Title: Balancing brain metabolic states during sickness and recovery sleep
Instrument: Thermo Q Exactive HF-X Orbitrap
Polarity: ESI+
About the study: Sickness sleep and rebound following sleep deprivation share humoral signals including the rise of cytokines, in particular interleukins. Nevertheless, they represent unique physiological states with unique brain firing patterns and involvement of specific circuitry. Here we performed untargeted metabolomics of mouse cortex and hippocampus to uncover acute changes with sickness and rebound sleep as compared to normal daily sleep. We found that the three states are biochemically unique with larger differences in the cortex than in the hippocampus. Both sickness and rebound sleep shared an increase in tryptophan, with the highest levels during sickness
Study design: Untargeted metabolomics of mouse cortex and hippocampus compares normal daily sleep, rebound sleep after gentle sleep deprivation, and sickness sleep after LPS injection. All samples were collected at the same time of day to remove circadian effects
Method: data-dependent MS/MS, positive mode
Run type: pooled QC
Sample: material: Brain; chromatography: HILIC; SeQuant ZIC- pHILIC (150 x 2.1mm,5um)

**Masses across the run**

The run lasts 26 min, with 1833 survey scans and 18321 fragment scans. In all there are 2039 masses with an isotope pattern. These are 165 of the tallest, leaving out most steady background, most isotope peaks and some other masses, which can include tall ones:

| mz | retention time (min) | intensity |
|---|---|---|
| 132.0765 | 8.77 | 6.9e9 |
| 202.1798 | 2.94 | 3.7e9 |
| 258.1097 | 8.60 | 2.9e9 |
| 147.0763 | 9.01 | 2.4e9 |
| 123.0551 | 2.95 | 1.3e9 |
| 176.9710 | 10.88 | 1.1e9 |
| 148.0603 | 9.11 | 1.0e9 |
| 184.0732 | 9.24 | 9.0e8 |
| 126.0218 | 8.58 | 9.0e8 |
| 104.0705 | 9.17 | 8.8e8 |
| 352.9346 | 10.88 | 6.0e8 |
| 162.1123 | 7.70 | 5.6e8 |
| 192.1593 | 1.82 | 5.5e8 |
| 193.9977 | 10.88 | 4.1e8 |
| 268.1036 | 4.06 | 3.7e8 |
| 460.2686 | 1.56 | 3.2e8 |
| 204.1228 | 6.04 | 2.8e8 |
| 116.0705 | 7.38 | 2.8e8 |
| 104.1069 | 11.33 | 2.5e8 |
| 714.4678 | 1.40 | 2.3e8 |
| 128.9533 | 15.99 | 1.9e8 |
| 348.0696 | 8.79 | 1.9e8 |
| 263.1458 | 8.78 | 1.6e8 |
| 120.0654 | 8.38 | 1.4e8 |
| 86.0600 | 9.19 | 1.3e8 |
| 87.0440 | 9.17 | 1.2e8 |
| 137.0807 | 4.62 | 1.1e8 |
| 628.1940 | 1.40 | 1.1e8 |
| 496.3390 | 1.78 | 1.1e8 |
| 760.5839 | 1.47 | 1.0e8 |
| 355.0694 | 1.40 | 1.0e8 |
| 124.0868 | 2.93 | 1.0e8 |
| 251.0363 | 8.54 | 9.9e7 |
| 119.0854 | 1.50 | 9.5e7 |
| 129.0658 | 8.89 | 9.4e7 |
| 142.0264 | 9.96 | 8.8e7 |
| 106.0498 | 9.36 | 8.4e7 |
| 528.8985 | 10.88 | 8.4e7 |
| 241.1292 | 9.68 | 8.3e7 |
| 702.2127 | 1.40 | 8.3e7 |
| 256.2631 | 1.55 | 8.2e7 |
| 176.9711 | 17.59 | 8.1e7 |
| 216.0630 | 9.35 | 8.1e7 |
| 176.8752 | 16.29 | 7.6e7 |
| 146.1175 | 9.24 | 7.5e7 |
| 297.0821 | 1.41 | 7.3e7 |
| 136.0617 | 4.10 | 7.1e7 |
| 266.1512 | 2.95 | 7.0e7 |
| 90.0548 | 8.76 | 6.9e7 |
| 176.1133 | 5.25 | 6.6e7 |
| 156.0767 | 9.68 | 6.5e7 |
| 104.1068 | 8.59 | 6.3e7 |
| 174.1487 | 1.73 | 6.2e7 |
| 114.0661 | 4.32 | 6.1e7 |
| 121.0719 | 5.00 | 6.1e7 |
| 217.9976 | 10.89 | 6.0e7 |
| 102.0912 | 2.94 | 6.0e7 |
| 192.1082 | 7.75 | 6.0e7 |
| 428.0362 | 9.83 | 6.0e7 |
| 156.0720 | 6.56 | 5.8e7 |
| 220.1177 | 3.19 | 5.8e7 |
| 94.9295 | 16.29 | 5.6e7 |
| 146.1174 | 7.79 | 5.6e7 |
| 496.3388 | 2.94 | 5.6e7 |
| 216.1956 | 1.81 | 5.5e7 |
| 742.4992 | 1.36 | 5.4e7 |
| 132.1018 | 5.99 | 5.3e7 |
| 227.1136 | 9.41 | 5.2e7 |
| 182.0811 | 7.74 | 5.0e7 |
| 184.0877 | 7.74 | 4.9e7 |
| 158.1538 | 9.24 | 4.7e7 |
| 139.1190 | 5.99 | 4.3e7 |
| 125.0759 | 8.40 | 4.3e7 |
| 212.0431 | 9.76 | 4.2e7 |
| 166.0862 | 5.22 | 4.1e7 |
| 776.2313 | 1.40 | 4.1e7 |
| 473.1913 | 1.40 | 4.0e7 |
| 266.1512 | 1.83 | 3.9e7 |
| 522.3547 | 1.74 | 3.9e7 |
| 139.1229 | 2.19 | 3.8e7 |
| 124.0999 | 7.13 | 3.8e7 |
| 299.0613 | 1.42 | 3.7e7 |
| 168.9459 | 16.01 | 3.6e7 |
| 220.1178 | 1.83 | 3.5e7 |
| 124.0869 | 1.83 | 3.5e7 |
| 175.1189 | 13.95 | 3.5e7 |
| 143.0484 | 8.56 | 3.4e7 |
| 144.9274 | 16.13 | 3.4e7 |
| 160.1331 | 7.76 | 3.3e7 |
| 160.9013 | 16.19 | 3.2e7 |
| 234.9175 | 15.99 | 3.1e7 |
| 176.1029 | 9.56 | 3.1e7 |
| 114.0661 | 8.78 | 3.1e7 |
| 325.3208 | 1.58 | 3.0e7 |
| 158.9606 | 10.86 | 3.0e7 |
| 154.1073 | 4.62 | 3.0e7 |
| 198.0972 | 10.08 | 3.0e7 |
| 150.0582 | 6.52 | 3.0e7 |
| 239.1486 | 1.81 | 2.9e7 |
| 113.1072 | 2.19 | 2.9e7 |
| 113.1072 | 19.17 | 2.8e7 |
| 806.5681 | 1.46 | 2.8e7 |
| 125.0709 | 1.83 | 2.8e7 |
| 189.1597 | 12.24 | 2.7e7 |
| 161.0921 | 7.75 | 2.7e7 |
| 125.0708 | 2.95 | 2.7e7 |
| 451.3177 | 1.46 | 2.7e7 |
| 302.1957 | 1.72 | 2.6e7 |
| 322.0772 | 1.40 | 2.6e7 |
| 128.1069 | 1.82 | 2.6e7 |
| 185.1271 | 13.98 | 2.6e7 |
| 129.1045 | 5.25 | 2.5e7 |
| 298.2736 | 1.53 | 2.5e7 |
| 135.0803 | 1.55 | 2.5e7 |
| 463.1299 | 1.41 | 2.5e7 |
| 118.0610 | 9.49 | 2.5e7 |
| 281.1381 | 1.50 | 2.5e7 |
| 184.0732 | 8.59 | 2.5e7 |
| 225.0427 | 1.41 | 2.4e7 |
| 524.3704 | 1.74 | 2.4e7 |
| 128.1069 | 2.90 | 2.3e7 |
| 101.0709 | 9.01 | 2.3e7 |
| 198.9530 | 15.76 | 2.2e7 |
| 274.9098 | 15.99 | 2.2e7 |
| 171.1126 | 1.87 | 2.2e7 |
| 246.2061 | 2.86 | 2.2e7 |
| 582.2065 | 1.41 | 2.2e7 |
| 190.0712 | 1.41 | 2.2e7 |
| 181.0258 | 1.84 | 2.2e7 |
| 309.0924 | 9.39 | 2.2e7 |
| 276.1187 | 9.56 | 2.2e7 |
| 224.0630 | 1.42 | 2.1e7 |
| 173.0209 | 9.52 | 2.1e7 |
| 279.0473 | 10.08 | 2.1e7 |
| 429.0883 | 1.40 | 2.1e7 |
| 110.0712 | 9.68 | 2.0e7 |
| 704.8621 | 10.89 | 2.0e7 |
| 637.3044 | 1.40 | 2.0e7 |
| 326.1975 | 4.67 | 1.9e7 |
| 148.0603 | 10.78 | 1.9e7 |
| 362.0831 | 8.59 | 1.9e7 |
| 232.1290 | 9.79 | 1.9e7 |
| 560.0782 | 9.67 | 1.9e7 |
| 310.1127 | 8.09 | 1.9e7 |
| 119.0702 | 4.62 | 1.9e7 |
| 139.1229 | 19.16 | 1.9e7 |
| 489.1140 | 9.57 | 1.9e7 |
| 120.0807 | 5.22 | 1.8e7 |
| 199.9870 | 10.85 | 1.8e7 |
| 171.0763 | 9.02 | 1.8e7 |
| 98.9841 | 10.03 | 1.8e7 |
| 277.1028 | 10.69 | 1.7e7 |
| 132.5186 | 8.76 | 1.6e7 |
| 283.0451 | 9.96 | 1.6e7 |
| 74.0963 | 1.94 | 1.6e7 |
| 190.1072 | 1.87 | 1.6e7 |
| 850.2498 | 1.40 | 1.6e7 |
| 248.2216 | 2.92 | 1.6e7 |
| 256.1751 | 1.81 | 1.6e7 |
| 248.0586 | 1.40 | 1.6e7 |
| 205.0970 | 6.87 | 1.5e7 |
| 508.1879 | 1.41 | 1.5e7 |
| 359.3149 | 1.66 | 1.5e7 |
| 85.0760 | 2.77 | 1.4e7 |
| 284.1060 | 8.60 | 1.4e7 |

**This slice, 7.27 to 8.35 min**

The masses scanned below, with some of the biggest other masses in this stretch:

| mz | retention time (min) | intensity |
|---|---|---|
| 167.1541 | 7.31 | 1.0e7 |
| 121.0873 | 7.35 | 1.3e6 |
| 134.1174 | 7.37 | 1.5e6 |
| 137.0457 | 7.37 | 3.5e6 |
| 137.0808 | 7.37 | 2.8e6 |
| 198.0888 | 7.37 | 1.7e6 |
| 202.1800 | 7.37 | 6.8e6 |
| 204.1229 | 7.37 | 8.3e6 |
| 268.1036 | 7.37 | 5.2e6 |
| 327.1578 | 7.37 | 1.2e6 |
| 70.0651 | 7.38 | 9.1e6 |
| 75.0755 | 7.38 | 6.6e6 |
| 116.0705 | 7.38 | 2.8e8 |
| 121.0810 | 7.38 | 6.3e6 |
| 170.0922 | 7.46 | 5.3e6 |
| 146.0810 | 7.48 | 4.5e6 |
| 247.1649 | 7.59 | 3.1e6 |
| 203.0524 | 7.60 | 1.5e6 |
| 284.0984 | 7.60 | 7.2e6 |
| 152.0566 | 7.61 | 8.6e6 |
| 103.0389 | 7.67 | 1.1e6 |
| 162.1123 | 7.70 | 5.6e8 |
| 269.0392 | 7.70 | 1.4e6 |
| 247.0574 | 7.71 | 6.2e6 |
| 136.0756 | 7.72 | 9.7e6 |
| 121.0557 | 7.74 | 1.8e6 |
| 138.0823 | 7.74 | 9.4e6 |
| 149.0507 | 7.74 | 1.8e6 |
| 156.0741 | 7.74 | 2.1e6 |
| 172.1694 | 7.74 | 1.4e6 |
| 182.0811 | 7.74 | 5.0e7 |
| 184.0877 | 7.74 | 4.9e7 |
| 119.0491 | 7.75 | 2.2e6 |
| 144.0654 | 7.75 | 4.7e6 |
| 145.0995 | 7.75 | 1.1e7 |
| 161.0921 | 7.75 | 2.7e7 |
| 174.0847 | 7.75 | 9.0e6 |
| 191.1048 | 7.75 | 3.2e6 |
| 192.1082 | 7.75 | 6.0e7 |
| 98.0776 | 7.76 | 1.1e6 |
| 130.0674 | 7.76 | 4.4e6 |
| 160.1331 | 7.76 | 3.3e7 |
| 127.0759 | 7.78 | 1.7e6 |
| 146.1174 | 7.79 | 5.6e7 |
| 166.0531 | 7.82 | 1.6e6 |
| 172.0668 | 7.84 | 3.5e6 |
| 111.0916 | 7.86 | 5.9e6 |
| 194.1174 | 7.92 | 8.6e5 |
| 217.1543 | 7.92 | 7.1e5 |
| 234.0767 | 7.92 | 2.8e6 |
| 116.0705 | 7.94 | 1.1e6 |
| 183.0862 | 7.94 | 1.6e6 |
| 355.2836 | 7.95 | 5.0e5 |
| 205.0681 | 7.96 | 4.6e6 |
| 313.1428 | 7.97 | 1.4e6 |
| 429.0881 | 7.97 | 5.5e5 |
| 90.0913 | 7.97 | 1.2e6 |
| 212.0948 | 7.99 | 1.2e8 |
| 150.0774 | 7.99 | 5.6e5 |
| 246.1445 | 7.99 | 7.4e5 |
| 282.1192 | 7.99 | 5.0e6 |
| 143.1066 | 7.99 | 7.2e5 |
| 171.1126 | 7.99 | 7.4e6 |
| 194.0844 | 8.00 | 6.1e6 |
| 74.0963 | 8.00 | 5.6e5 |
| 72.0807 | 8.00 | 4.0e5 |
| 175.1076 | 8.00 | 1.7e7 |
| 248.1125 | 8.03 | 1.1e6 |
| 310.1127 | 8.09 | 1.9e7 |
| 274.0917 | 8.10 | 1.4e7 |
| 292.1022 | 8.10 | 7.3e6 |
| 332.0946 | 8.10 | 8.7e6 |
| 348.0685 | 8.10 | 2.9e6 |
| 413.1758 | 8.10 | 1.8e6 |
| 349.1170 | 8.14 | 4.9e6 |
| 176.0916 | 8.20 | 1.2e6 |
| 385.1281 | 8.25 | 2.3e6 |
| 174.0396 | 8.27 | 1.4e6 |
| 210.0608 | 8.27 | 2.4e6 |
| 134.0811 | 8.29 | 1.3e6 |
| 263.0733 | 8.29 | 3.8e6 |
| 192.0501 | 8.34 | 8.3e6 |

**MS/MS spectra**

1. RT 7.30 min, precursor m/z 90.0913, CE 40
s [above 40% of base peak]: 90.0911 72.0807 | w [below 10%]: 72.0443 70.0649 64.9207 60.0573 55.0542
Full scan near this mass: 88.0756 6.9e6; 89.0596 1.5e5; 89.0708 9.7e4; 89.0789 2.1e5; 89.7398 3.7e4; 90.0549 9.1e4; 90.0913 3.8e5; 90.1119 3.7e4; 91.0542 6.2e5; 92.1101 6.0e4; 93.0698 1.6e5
The ion is C4H12NO+. Confidence 1.00. Class: Organonitrogen compounds. May be an in-source fragment.
Annotated peaks:
m/z 55.0542 C4H7+
m/z 72.0807 C4H10N+
m/z 90.0911 precursor

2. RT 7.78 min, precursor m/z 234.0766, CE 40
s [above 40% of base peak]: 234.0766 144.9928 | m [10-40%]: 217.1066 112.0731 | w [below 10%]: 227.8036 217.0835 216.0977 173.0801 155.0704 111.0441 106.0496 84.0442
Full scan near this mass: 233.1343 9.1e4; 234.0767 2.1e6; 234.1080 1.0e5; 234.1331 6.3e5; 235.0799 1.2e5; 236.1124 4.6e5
Likely formula C7H17NO4S ([M+Na]+, ion C7H17NNaO4S+). Confidence 0.75. Class: Organic sulfonic acids and derivatives.
Possible structures for C7H17NO4S [M+Na]+ (probability):
C[N+](C)(CCO)CCCS(=O)(=O)[O-], p=35%
something else, p=65%
Annotated peaks:
m/z 111.0441 C6H7O2+
m/z 112.0731 C4H11NNaO+
m/z 144.9928 C3H6NaO3S+
m/z 234.0766 precursor

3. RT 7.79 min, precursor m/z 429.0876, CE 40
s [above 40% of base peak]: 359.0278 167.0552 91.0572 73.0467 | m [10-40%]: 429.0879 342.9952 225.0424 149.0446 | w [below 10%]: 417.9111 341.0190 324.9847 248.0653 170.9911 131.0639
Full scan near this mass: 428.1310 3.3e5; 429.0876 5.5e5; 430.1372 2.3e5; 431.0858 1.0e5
Reads as siloxane background ion. Confidence 0.95.

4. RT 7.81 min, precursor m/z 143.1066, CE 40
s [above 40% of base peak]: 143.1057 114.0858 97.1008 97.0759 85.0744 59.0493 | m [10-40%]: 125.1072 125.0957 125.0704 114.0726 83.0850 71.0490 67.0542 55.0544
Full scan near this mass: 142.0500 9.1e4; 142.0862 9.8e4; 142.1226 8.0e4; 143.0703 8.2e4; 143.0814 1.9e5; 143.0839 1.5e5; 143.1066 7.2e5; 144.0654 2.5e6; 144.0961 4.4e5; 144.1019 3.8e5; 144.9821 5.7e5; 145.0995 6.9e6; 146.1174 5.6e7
Likely formula C8H14O2 ([M+H]+, ion C8H15O2+). Confidence 0.76.
Possible structures for C8H14O2 [M+H]+ (probability):
Cyclohexylacetic acid, O=C(O)CC1CCCCC1, p=11%
Cycloheptanecarboxylic acid, O=C(O)C1CCCCCC1, p=5%
something else, p=84%
Annotated peaks:
m/z 55.0544 C4H7+
m/z 59.0493 C3H7O+
m/z 67.0542 C5H7+
m/z 71.0490 C4H7O+
m/z 83.0850 C6H11+
m/z 97.1008 C7H13+
m/z 125.0957 C8H13O+
m/z 143.1057 precursor

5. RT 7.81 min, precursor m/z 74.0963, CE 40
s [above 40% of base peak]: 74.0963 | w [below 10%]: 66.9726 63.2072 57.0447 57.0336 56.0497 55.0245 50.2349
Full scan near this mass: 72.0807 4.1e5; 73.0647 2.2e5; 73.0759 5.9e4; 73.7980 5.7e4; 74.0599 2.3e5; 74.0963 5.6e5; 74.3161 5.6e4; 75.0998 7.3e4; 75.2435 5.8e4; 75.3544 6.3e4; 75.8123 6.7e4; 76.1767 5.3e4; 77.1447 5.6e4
The ion is C4H12N+.

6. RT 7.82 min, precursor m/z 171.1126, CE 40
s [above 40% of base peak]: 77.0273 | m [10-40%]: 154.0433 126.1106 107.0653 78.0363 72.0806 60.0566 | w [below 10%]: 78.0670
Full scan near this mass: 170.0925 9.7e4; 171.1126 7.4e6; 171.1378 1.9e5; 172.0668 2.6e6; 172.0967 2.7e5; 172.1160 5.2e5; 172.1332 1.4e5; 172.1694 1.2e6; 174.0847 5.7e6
Best ion formula, uncertain: C8H15N2O2+.

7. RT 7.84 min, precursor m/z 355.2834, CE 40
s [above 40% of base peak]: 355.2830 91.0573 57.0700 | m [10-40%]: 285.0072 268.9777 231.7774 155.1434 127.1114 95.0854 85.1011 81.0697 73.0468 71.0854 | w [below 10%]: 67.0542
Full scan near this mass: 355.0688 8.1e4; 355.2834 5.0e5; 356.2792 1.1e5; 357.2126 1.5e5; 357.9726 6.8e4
Best ion formula, uncertain: C21H39O4+. May be an in-source fragment. Confidence 0.70.
Annotated peaks:
m/z 57.0700 C4H9+
m/z 67.0542 C5H7+
m/z 71.0854 C5H11+
m/z 81.0697 C6H9+
m/z 85.1011 C6H13+
m/z 95.0854 C7H11+
m/z 127.1114 C8H15O+
m/z 155.1434 C10H19O+
m/z 355.2830 precursor

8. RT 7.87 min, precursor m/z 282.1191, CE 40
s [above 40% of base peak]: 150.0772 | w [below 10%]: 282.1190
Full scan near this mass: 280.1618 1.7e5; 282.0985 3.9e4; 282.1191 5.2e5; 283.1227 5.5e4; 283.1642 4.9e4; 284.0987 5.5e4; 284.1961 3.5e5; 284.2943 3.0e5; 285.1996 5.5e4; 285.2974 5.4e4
Best ion formula, uncertain: C11H16N5O4+. Confidence 0.88.
Annotated peaks:
m/z 150.0772 C6H8N5+
m/z 282.1190 precursor

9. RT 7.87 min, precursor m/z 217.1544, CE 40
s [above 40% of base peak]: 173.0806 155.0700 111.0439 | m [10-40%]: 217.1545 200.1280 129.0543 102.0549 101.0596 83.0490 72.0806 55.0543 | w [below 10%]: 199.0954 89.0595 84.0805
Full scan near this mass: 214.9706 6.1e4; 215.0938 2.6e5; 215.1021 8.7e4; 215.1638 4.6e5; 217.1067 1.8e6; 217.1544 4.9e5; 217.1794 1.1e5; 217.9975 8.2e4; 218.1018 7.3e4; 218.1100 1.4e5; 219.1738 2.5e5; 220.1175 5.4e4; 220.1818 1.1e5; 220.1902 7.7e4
Likely formula C10H20N2O3 ([M+H]+, ion C10H21N2O3+). Confidence 0.96. Class: Carboxylic acids and derivatives. The spectrum may be mixed.
Annotated peaks:
m/z 55.0543 C4H7+
m/z 72.0806 C4H10N+
m/z 83.0490 C5H7O+
m/z 84.0805 C5H10N+
m/z 89.0595 C4H9O2+
m/z 101.0596 C5H9O2+
m/z 102.0549 C4H8NO2+
m/z 111.0439 C6H7O2+
m/z 129.0543 C6H9O3+
m/z 200.1280 C10H18NO3+
m/z 217.1545 precursor

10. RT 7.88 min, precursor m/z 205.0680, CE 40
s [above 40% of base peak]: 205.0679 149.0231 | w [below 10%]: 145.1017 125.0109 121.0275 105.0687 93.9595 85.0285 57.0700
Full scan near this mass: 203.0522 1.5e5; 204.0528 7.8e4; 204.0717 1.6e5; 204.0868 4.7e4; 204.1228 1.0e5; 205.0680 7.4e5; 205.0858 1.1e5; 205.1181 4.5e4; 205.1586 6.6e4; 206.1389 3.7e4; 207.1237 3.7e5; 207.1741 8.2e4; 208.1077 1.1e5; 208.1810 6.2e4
The ion is C6H14NaO6+. Another ion of the same compound would help confirm this.

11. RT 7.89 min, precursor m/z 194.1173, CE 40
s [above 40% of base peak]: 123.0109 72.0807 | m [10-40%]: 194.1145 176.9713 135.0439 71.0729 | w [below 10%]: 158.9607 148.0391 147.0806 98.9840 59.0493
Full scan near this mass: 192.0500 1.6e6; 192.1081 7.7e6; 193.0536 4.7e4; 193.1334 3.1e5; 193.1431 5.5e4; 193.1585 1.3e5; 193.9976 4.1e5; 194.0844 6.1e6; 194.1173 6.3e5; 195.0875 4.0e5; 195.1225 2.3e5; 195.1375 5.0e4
By mass alone: 72.0807 C4H10N+. The spectrum may be mixed.

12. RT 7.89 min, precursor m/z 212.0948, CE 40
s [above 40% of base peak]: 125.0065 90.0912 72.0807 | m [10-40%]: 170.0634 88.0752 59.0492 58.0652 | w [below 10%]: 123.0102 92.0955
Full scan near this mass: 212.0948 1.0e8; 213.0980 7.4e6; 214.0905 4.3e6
Likely formula C7H17NO4S ([M+H]+, ion C7H18NO4S+). Confidence 0.74. Class: Organic sulfonic acids and derivatives.
Possible structures for C7H17NO4S [M+H]+ (probability):
C[N+](C)(CCO)CCCS(=O)(=O)[O-], p=34%
CCN(CCO)CCCS(=O)(=O)O (in silico), p=4%
something else, p=62%
Annotated peaks:
m/z 58.0652 C3H8N+
m/z 59.0492 C3H7O+
m/z 72.0807 C4H10N+
m/z 88.0752 C4H10NO+
m/z 90.0912 C4H12NO+
m/z 123.0102 C3H7O3S+

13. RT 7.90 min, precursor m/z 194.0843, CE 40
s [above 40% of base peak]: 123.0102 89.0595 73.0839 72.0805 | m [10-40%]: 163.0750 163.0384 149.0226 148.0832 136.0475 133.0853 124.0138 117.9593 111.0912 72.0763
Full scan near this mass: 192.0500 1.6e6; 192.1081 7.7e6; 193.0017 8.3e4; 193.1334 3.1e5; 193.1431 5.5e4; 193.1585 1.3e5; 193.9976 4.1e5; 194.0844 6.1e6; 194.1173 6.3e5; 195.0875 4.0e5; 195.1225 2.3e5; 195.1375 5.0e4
Best ion formula, uncertain: C7H16NO3S+. Some main peaks are unassigned, so the spectrum may be mixed.

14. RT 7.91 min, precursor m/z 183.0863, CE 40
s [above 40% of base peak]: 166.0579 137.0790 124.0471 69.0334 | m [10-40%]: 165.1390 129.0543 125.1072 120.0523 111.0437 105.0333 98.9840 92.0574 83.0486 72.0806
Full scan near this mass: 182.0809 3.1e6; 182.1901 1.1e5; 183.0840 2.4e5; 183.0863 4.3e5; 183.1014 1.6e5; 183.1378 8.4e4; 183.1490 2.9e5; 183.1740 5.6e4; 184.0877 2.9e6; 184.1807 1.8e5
By mass alone: 72.0806 C4H10N+. The spectrum may be mixed.

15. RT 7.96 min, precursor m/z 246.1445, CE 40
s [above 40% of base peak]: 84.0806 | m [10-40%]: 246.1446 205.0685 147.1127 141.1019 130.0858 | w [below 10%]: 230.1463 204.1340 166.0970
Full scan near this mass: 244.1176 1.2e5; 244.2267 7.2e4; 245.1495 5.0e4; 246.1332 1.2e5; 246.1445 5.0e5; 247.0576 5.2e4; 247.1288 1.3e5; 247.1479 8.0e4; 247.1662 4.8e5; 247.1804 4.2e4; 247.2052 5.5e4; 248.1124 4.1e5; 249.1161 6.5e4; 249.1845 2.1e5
Likely formula C10H19N3O4 ([M+H]+, ion C10H20N3O4+). Confidence 0.99.
Possible structures for C10H19N3O4 [M+H]+ (probability):
6-[(2-acetamidoacetyl)amino]-2-aminohexanoic acid, CC(=O)NCC(=O)NCCCCC(N)C(=O)O (in silico), p=17%
something else, p=83%
Annotated peaks:
m/z 84.0806 C5H10N+
m/z 130.0858 C6H12NO2+
m/z 141.1019 C7H13N2O+
m/z 147.1127 C6H15N2O2+
m/z 166.0970 C8H12N3O+
m/z 204.1340 C8H18N3O3+
m/z 246.1446 precursor

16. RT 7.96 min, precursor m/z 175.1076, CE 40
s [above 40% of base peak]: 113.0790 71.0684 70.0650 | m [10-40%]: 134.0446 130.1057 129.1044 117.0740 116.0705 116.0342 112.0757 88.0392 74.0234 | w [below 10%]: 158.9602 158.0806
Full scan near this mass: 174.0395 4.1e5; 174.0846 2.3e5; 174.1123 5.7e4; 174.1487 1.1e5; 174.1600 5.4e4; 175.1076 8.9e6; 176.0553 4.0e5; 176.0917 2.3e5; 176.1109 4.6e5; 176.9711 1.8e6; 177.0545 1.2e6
The ion is C7H15N2O3+. Some main peaks are unassigned, so the spectrum may be mixed.

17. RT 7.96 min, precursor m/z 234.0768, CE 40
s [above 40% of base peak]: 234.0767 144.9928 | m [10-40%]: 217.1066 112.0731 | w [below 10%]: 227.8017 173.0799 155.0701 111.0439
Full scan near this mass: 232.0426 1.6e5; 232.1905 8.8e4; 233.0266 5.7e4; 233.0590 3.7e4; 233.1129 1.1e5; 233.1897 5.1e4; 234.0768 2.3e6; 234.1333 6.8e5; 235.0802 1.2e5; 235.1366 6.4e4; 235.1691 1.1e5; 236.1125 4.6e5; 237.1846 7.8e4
Likely formula C7H17NO4S ([M+Na]+, ion C7H17NNaO4S+). Confidence 0.76. Class: Organic sulfonic acids and derivatives.
Possible structures for C7H17NO4S [M+Na]+ (probability):
C[N+](C)(CCO)CCCS(=O)(=O)[O-], p=35%
something else, p=65%
Annotated peaks:
m/z 111.0439 C6H7O2+
m/z 112.0731 C4H11NNaO+
m/z 144.9928 C3H6NaO3S+
m/z 234.0767 precursor

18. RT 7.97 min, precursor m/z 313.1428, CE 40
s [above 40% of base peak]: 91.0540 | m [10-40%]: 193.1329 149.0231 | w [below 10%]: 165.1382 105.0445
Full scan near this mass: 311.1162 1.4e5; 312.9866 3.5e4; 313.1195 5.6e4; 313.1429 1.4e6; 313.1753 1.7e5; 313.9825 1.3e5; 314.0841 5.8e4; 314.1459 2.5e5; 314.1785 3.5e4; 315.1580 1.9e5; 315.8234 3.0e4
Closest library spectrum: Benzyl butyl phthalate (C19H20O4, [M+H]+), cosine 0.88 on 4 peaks; too weak to name it. By mass alone: 105.0445 C6H5N2+, 91.0540 C7H7+. Often a marker: 91.0540 (benzyl or tropylium); isomers are possible.

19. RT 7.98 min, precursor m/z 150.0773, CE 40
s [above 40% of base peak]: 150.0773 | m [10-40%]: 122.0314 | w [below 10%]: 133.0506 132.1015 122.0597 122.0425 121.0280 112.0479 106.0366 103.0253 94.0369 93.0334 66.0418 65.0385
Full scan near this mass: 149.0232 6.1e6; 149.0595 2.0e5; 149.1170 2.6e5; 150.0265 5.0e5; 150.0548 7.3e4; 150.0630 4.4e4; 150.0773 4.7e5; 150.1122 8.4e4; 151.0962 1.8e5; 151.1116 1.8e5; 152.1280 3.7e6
Appears at about the same time as scan 8, whose fragments include this mass, so it may be a piece formed before the scan. Going by this scan only: Likely formula C6H7N5 ([M+H]+, ion C6H8N5+). The spectrum may be mixed.

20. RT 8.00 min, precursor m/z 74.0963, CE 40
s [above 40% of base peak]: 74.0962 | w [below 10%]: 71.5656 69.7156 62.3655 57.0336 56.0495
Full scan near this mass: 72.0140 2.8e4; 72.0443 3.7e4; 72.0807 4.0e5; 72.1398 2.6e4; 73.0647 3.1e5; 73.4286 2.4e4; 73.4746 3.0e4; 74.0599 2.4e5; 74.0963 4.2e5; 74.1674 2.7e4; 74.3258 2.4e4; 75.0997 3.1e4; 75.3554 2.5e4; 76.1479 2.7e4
The ion is C4H12N+.

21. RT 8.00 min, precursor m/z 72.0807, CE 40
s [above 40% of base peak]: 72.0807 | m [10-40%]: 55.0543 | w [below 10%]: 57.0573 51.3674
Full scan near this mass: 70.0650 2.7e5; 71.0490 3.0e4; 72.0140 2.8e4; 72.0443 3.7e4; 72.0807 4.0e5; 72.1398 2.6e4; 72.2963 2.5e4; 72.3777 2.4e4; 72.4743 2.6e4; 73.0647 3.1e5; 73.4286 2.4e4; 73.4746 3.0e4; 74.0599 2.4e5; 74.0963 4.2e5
Likely formula C4H9N ([M+H]+, ion C4H10N+). Confidence 0.92.
Possible structures (probability):
Pyrrolidine, C1CCNC1 as [M+H]+, p=25%
1-amino-2-methylpropan-2-ol, CC(C)(O)CN as [M+H-H2O]+, p=5%
something else, p=70%
Annotated peaks:
m/z 55.0543 C4H7+
m/z 72.0807 precursor

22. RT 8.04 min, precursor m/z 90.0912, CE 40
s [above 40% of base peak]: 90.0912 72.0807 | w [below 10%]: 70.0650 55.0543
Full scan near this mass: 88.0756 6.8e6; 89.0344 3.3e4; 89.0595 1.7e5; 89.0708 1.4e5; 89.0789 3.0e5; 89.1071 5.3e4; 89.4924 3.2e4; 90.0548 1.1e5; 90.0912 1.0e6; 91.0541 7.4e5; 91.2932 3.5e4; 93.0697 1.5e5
The ion is C4H12NO+. May be an in-source fragment. Confidence 1.00.
Annotated peaks:
m/z 72.0807 C4H10N+
m/z 90.0912 precursor

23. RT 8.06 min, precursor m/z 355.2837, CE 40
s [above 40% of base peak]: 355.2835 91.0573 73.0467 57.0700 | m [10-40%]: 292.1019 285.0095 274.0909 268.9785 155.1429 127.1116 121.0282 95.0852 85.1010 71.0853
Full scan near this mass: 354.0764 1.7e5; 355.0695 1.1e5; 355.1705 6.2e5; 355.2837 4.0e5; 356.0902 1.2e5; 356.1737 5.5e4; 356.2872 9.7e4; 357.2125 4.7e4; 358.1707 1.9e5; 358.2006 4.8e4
Best ion formula, uncertain: C21H39O4+. May be an in-source fragment. The spectrum may be mixed.

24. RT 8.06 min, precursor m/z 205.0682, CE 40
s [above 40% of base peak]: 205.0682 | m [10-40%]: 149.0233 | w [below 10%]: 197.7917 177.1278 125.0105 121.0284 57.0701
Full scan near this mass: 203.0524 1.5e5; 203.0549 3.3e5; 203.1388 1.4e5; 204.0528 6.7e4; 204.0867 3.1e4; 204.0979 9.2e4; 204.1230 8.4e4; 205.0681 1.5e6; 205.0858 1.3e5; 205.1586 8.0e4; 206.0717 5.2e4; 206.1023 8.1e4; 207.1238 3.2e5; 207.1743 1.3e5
The ion is C6H14NaO6+. Another ion of the same compound would help confirm this.

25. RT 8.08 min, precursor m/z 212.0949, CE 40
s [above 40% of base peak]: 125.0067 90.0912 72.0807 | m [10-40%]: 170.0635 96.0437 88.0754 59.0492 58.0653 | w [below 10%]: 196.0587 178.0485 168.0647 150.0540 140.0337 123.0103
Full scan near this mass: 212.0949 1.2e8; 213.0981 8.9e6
Likely formula C7H17NO4S ([M+H]+, ion C7H18NO4S+). Confidence 0.73. Class: Organic sulfonic acids and derivatives.
Possible structures for C7H17NO4S [M+H]+ (probability):
C[N+](C)(CCO)CCCS(=O)(=O)[O-], p=33%
CCN(CCO)CCCS(=O)(=O)O (in silico), p=4%
something else, p=63%
Annotated peaks:
m/z 58.0653 C3H8N+
m/z 59.0492 C3H7O+
m/z 72.0807 C4H10N+
m/z 88.0754 C4H10NO+
m/z 90.0912 C4H12NO+
m/z 96.0437 C5H6NO+
m/z 123.0103 C3H7O3S+

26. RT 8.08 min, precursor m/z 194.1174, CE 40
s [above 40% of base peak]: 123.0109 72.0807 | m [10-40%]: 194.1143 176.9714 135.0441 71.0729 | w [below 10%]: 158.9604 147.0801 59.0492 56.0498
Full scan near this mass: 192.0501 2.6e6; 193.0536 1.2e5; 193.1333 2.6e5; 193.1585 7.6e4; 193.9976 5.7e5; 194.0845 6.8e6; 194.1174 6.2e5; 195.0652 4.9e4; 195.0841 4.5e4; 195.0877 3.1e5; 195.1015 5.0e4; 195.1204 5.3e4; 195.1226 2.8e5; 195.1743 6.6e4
By mass alone: 72.0807 C4H10N+. The spectrum may be mixed.

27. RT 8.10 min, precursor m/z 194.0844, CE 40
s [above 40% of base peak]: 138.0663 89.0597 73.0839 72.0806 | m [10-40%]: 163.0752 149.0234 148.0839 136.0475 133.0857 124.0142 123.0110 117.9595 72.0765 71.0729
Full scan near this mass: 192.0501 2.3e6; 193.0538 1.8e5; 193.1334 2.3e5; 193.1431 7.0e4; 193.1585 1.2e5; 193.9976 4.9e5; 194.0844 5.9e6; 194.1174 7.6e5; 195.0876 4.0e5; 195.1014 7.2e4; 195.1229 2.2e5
Best ion formula, uncertain: C7H16NO3S+. Some main peaks are unassigned, so the spectrum may be mixed.

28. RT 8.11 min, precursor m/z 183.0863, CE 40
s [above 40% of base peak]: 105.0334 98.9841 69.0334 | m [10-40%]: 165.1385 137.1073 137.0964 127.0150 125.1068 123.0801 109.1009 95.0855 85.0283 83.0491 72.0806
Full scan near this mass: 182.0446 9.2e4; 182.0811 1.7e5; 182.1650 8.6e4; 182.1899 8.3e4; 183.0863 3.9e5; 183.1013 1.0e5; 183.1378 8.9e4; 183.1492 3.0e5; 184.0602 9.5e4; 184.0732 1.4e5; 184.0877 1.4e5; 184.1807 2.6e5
By mass alone: 72.0806 C4H10N+. The spectrum may be mixed.

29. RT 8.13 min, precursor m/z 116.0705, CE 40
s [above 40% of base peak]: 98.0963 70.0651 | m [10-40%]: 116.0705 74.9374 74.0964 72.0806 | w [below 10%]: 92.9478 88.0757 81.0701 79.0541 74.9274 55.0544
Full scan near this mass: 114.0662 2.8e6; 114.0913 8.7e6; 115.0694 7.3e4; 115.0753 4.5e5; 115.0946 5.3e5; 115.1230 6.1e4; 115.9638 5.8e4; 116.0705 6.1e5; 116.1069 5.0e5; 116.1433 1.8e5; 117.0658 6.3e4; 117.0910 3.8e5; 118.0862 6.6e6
[M+H]+ of C5H9NO2, probably Proline, O=C(O)C1CCCN1. Confidence 0.75. Class: Carboxylic acids and derivatives. A better scan would help confirm this. The spectrum may be mixed.
Possible structures for C5H9NO2 [M+H]+ (probability):
Proline, O=C(O)C1CCCN1, p=75%
2-(prop-1-enylamino)acetic acid, CC=CNCC(=O)O, p=3%
something else, p=22%
Annotated peaks:
m/z 55.0544 C4H7+
m/z 70.0651 C4H8N+ pyrrolinium (proline/pyrrolidine immonium)
m/z 72.0806 C4H10N+
m/z 88.0757 C4H10NO+
m/z 116.0705 precursor

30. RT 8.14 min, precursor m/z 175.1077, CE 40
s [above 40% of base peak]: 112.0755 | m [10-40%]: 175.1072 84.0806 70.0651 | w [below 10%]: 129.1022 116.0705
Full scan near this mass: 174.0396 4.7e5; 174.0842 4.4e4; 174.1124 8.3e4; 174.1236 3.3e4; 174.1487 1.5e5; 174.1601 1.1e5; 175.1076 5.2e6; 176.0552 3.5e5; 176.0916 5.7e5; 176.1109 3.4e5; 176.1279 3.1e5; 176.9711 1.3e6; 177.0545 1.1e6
The ion is C7H15N2O3+. Confidence 0.99. Class: Carboxylic acids and derivatives.
Possible structures for C7H14N2O3 [M+H]+ (probability):
N-epsilon-Formyl-L-lysine, NC(CCCCNC=O)C(=O)O, p=27%
something else, p=73%
Annotated peaks:
m/z 70.0651 C4H8N+
m/z 84.0806 C5H10N+
m/z 112.0755 C6H10NO+
m/z 116.0705 C5H10NO2+
m/z 175.1072 precursor

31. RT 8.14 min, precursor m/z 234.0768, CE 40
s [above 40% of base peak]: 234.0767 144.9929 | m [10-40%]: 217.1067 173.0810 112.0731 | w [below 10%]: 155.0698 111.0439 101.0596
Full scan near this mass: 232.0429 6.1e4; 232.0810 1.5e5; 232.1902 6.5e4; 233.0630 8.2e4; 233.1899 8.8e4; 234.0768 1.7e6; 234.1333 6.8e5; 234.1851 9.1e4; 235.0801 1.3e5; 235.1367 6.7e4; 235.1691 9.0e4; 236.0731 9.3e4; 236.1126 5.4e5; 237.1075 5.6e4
Likely formula C7H17NO4S ([M+Na]+, ion C7H17NNaO4S+). Confidence 0.76.
Possible structures for C7H17NO4S [M+Na]+ (probability):
C[N+](C)(CCO)CCCS(=O)(=O)[O-], p=35%
something else, p=65%
Annotated peaks:
m/z 111.0439 C6H7O2+
m/z 112.0731 C4H11NNaO+
m/z 144.9929 C3H6NaO3S+
m/z 234.0767 precursor

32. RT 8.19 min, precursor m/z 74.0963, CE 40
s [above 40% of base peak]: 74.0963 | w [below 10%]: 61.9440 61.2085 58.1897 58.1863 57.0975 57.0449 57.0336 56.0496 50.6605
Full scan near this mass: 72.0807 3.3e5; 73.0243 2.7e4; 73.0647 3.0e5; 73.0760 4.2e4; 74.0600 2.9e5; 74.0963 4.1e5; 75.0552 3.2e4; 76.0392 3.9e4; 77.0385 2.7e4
The ion is C4H12N+.

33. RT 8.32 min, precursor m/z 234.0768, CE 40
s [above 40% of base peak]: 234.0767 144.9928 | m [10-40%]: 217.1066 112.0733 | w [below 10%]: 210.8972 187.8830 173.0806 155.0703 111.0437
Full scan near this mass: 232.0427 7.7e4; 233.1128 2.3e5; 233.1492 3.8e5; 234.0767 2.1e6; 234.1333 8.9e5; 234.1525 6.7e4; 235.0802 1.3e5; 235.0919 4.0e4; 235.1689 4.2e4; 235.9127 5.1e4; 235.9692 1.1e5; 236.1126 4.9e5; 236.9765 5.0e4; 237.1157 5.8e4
Likely formula C7H17NO4S ([M+Na]+, ion C7H17NNaO4S+). Confidence 0.75.
Possible structures for C7H17NO4S [M+Na]+ (probability):
C[N+](C)(CCO)CCCS(=O)(=O)[O-], p=35%
something else, p=65%
Annotated peaks:
m/z 111.0437 C6H7O2+
m/z 112.0733 C4H11NNaO+
m/z 144.9928 C3H6NaO3S+
m/z 234.0767 precursor

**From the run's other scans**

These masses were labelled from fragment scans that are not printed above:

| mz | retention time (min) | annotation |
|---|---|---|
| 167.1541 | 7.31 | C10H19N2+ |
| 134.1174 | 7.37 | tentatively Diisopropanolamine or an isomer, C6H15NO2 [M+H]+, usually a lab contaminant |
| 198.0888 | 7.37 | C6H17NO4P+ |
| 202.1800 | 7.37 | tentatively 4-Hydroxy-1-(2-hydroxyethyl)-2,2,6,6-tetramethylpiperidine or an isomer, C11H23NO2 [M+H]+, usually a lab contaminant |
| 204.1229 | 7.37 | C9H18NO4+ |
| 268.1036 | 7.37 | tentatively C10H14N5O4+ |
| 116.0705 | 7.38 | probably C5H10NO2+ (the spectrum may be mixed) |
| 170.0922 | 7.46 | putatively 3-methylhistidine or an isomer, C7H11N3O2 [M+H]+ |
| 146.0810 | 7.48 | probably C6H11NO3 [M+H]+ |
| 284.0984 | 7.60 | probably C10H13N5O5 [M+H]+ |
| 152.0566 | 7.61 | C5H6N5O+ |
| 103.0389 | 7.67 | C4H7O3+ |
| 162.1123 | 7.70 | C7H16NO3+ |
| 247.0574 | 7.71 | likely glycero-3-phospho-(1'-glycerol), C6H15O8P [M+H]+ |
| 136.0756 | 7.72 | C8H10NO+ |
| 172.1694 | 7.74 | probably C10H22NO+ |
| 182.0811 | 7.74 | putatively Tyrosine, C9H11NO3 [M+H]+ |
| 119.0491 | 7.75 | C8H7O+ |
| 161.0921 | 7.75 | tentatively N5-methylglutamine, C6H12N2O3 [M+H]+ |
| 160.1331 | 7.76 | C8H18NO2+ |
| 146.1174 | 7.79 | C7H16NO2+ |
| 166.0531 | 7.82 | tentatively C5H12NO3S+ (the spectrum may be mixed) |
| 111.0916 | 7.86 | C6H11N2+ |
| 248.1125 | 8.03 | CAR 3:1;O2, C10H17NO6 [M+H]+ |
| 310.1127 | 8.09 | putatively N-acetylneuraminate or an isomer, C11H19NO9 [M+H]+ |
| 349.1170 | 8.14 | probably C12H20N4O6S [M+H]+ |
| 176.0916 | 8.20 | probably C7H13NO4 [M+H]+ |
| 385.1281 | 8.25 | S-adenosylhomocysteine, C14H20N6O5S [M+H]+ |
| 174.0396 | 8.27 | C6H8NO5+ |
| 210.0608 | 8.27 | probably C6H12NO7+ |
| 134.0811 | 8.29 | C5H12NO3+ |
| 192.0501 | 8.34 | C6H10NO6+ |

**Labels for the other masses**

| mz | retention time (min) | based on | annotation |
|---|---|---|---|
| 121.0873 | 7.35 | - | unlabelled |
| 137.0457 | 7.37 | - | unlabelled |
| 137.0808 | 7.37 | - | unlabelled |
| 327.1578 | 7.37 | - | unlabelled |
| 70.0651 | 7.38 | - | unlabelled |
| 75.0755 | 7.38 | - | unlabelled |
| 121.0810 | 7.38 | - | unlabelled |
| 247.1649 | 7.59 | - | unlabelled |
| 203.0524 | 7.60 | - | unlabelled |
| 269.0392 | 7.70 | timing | probably [M+Na]+ of the molecule that gives 247.0574 (likely glycero-3-phospho-(1'-glycerol)) |
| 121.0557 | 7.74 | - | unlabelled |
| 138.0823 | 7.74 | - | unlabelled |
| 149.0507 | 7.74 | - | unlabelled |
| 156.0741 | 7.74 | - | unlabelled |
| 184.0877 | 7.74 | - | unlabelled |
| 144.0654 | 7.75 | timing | probably [M+H-NH3]+ of the molecule that gives 161.0921 (tentatively N5-methylglutamine) |
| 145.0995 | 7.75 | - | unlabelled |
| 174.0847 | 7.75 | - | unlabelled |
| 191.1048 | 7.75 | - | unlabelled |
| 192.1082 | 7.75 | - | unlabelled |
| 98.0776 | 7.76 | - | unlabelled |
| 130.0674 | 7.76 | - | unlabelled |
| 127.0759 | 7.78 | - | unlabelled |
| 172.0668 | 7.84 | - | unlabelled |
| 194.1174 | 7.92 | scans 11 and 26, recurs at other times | unlabelled (perhaps background, or a peak's tail) |
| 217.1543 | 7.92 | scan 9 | probably C10H20N2O3 [M+H]+ (the spectrum may be mixed) |
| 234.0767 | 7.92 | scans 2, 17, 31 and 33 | probably C7H17NO4S [M+Na]+ |
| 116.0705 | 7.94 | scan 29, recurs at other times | likely Proline, C5H9NO2 [M+H]+ (the spectrum may be mixed) (perhaps background, or a peak's tail) |
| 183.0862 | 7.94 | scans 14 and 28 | unlabelled |
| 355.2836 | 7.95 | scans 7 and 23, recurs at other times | tentatively C21H39O4+ (perhaps background, or a peak's tail) |
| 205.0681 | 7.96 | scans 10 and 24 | probably C6H14NaO6+ |
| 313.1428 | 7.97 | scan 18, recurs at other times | unlabelled (perhaps background, or a peak's tail) |
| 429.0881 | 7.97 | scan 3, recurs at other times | probably a siloxane background ion (perhaps background, or a peak's tail) |
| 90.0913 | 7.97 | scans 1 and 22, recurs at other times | C4H12NO+ (perhaps background, or a peak's tail) |
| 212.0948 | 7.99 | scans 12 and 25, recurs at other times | probably C7H17NO4S [M+H]+ (perhaps background, or a peak's tail) |
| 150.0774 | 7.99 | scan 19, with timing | C6H8N5+, probably an in-source fragment of the molecule that gives 282.1192 (tentatively C11H16N5O4+) |
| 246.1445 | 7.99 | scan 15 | probably C10H19N3O4 [M+H]+ |
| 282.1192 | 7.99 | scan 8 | tentatively C11H16N5O4+ |
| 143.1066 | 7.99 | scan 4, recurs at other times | probably C8H14O2 [M+H]+ (perhaps background, or a peak's tail) |
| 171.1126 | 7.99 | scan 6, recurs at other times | tentatively C8H15N2O2+ (perhaps background, or a peak's tail) |
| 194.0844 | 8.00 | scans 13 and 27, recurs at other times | tentatively C7H16NO3S+ (the spectrum may be mixed) (perhaps background, or a peak's tail) |
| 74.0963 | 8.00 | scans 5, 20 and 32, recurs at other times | probably C4H12N+ (perhaps background, or a peak's tail) |
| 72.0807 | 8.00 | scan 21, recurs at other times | probably C4H9N [M+H]+ (perhaps background, or a peak's tail) |
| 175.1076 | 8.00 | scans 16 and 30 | probably C7H15N2O3+ (the spectrum may be mixed) |
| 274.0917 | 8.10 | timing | probably [M+H-2H2O]+ of the molecule that gives 310.1127 (putatively N-acetylneuraminate or an isomer) |
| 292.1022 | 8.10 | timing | probably [M+H-H2O]+ of the molecule that gives 310.1127 (putatively N-acetylneuraminate or an isomer) |
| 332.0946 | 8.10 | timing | probably [M+Na]+ of the molecule that gives 310.1127 (putatively N-acetylneuraminate or an isomer) |
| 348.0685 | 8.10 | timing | probably [M+K]+ of the molecule that gives 310.1127 (putatively N-acetylneuraminate or an isomer) |
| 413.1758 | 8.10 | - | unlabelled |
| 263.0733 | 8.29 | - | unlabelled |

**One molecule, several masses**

- At 7.71 min, 2 masses probably come from one molecule, likely glycero-3-phospho-(1'-glycerol) (C6H15O8P): 247.0574 [M+H]+ and 269.0392 [M+Na]+.
- At 7.75 min, 2 masses probably come from one molecule, tentatively N5-methylglutamine (C6H12N2O3): 161.0921 [M+H]+ and 144.0654 [M+H-NH3]+.
- At 8.09 min, 5 masses probably come from one molecule, putatively N-acetylneuraminate or an isomer (C11H19NO9): 310.1127 [M+H]+, 332.0946 [M+Na]+, 348.0685 [M+K]+, 292.1022 [M+H-H2O]+ and 274.0917 [M+H-2H2O]+.